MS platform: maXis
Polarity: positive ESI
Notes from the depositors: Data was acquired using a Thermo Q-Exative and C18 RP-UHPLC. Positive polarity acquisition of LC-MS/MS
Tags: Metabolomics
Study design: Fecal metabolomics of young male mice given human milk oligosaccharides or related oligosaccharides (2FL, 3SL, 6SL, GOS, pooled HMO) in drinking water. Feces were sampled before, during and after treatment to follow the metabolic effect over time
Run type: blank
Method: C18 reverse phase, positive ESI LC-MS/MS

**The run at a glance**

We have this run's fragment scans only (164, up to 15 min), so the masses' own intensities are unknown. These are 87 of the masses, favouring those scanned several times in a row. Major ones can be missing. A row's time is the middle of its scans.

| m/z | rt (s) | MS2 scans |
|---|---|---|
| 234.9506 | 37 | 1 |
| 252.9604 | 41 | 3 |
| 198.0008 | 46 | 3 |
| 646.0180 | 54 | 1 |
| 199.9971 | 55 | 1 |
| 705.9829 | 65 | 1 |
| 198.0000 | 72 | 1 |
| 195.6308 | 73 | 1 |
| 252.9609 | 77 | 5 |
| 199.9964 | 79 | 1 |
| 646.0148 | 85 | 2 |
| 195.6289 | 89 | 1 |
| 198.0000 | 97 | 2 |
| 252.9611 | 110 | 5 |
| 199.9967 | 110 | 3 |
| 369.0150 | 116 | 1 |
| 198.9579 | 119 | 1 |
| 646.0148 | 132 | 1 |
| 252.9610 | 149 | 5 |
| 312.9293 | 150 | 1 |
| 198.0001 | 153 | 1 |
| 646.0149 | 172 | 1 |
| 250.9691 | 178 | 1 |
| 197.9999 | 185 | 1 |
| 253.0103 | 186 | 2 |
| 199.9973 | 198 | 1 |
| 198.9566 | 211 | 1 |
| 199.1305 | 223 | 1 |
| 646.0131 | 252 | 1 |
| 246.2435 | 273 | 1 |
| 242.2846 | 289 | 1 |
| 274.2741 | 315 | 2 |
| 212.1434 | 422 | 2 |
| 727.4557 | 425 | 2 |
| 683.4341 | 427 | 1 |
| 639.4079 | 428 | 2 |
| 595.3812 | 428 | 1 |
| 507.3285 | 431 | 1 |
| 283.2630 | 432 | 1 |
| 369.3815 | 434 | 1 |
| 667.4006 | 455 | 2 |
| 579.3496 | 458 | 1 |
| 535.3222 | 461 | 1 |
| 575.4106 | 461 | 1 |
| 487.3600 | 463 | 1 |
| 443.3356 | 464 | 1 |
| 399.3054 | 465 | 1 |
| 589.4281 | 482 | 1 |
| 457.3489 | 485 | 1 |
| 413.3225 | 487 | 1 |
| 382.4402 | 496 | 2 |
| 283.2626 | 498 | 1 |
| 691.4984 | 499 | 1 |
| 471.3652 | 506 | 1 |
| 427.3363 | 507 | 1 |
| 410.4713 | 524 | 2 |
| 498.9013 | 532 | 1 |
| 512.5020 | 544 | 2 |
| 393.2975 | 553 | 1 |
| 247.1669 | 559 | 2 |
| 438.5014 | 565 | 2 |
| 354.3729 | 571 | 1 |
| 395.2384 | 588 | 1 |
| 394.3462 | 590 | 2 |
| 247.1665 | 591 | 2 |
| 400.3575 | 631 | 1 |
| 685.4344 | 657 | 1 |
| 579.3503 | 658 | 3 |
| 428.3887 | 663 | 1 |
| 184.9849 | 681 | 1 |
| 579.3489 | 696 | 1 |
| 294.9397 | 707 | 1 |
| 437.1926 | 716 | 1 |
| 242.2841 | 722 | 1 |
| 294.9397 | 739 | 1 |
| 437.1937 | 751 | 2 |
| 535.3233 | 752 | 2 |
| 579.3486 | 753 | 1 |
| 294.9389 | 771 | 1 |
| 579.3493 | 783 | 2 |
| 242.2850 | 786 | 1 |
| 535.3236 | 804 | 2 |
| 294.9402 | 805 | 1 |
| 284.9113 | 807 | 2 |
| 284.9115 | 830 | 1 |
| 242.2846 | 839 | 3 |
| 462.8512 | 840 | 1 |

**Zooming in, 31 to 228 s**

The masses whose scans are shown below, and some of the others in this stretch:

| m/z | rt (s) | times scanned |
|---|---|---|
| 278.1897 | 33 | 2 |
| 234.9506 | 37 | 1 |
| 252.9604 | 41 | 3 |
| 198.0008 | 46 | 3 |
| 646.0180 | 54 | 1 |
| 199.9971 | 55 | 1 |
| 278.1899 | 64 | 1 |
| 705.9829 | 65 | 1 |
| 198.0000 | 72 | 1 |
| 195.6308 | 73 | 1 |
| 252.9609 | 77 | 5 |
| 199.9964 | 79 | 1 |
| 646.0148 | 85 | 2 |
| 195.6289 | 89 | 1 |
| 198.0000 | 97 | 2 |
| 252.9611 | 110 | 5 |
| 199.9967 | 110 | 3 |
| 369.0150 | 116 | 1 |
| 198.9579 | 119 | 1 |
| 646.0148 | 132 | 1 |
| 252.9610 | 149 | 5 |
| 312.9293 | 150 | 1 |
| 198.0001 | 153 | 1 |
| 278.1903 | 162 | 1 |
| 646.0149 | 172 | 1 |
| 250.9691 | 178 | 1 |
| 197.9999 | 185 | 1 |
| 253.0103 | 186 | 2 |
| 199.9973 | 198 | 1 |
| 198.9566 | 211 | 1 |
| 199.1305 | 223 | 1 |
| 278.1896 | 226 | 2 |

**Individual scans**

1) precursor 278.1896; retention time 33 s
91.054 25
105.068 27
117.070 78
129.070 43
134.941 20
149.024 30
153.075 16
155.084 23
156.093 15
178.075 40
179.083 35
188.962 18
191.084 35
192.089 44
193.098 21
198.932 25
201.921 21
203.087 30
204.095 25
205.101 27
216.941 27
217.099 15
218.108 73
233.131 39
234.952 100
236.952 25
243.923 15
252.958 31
Ion formula C20H24N+; adduct and structure open. This scan alone may not settle the call. Some main peaks are unassigned, so the spectrum may be mixed.

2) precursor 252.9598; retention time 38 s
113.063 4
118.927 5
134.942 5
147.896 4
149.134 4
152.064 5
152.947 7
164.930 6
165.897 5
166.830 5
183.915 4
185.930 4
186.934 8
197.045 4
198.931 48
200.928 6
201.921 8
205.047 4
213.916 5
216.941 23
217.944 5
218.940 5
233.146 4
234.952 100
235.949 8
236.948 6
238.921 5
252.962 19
Likely inorganic or metal-containing ion. This scan alone may not settle the call. (p = 0.74)

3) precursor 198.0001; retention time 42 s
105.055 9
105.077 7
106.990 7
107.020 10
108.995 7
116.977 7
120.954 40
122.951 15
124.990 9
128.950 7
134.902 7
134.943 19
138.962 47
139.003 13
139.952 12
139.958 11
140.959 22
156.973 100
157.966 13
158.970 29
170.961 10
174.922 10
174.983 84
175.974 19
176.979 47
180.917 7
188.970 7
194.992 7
Likely inorganic or metal-containing ion. (p = 0.80)

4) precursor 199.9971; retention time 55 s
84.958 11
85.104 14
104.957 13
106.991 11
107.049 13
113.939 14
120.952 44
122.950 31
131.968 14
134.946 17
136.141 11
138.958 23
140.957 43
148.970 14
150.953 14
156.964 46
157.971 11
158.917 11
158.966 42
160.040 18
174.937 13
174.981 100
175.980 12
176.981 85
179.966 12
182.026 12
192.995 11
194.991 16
Likely inorganic or metal-containing ion. This scan alone may not settle the call. (p = 0.78)

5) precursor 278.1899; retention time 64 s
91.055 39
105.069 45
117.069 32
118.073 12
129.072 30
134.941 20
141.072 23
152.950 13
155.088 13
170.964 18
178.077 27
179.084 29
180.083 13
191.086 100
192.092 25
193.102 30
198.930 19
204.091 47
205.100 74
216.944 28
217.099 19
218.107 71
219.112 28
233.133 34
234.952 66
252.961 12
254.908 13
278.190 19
Ion formula C20H24N+; adduct and structure open. Some main peaks are unassigned, so the spectrum may be mixed.

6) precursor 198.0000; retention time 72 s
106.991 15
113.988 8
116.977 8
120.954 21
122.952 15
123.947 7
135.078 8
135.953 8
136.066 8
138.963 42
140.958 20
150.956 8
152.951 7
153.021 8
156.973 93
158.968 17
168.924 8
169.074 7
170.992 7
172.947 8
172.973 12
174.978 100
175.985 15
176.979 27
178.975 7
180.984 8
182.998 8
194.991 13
Likely inorganic or metal-containing ion. (p = 0.80)

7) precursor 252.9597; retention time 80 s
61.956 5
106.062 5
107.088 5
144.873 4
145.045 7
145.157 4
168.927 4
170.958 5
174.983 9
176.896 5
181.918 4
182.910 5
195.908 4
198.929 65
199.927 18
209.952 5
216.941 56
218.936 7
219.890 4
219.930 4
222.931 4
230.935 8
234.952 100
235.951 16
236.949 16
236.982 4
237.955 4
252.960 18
Likely inorganic or metal-containing ion. (p = 0.80)

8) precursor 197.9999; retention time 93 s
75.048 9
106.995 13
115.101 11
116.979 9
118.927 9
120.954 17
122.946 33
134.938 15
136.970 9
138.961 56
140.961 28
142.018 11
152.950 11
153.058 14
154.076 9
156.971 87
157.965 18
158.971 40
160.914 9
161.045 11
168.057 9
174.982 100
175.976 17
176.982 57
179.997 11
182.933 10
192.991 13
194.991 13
Likely inorganic or metal-containing ion. This scan alone may not settle the call. (p = 0.78)

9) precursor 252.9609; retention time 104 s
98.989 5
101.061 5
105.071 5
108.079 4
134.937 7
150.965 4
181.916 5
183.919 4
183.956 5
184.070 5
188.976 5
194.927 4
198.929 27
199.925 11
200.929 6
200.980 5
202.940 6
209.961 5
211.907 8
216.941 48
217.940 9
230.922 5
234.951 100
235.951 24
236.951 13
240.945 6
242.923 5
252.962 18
Likely inorganic or metal-containing ion. This scan alone may not settle the call. (p = 0.78)

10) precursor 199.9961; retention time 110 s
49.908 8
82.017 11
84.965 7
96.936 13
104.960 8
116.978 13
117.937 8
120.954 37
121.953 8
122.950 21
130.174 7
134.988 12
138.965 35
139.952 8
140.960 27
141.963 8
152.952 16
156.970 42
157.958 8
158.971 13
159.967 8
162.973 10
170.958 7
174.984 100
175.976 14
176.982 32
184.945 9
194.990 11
Likely inorganic or metal-containing ion. This scan alone may not settle the call. (p = 0.78)

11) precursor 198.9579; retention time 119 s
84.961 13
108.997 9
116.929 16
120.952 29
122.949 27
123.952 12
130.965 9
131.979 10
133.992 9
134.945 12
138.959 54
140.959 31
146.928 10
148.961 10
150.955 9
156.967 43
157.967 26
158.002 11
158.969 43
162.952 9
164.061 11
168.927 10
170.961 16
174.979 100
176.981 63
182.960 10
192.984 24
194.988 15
Likely inorganic or metal-containing ion. This scan alone may not settle the call. (p = 0.78)

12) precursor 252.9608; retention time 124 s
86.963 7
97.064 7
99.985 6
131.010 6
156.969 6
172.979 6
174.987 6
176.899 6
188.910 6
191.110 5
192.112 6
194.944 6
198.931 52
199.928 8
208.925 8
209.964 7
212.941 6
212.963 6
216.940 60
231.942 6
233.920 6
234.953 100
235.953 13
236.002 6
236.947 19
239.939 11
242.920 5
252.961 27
Likely inorganic or metal-containing ion. This scan alone may not settle the call. (p = 0.77)

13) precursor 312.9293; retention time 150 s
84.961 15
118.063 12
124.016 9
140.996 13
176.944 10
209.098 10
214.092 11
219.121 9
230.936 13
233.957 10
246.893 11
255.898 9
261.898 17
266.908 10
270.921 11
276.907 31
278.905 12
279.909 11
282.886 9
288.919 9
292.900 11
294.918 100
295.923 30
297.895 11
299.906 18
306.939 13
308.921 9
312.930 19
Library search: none. No formula scored well. Losses from the precursor: H2O to 294.918, 2 H2O to 276.907.

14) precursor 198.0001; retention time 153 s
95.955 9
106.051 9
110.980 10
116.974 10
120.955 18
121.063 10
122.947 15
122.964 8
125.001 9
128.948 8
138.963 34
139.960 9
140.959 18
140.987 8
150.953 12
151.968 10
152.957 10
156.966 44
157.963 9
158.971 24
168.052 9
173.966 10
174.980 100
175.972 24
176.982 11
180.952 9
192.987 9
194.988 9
Likely inorganic or metal-containing ion. This scan alone may not settle the call. (p = 0.78)

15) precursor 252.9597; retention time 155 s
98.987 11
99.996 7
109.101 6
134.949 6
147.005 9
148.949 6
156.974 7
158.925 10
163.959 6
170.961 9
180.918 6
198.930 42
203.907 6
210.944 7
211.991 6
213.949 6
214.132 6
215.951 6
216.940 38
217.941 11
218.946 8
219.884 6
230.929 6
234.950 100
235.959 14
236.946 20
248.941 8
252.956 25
Likely inorganic or metal-containing ion. This scan alone may not settle the call. (p = 0.74)

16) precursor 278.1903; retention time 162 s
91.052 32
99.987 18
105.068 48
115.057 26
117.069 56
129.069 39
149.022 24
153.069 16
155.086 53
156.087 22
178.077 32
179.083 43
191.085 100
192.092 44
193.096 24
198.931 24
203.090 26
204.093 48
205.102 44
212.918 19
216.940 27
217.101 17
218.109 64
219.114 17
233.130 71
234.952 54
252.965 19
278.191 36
Ion formula C20H24N+; adduct and structure open. This scan alone may not settle the call.

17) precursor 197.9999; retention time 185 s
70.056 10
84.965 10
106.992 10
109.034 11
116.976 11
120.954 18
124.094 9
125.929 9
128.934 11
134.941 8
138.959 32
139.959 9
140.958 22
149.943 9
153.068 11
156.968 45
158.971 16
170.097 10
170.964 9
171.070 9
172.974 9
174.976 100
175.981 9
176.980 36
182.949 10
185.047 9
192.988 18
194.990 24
Likely inorganic or metal-containing ion. This scan alone may not settle the call. (p = 0.77)

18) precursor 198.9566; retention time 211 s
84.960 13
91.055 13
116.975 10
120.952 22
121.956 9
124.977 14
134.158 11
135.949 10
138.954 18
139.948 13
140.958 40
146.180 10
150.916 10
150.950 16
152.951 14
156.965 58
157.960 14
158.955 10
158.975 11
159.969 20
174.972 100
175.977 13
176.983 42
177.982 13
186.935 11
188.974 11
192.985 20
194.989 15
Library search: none. No formula scored well. Losses from the precursor: CH2O2 to 152.951.

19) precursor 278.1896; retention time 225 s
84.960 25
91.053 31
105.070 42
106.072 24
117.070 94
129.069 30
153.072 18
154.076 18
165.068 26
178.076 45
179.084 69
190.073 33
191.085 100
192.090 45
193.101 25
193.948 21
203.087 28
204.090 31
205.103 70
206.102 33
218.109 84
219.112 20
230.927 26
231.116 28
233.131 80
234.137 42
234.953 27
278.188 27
Ion formula C20H24N+; adduct and structure open.

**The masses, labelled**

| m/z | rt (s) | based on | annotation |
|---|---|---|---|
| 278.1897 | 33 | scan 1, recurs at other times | probably C20H24N+ (the spectrum may be mixed) (perhaps background, or a peak's tail) |
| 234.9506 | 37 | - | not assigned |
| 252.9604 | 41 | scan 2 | probably an inorganic or metal-containing ion |
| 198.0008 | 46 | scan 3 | probably an inorganic or metal-containing ion |
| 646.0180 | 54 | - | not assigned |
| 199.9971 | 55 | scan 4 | probably an inorganic or metal-containing ion |
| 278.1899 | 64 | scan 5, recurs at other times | probably C20H24N+ (the spectrum may be mixed) (perhaps background, or a peak's tail) |
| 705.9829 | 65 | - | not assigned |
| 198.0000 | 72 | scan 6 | probably an inorganic or metal-containing ion |
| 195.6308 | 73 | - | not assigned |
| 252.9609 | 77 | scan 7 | probably an inorganic or metal-containing ion |
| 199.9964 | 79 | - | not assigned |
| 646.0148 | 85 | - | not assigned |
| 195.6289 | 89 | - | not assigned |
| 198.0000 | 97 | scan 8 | probably an inorganic or metal-containing ion |
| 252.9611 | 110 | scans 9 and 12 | probably an inorganic or metal-containing ion |
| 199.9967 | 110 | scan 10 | probably an inorganic or metal-containing ion |
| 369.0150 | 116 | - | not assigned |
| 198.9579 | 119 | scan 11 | probably an inorganic or metal-containing ion |
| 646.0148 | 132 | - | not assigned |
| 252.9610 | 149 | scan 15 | probably an inorganic or metal-containing ion |
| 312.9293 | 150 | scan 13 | not assigned |
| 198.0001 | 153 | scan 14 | probably an inorganic or metal-containing ion |
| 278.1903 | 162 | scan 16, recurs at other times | probably C20H24N+ (perhaps background, or a peak's tail) |
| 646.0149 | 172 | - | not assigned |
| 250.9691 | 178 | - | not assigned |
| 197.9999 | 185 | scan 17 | probably an inorganic or metal-containing ion |
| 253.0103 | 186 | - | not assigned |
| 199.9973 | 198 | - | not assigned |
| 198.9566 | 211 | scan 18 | not assigned |
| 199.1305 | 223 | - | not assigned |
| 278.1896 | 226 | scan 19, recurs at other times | probably C20H24N+ (perhaps background, or a peak's tail) |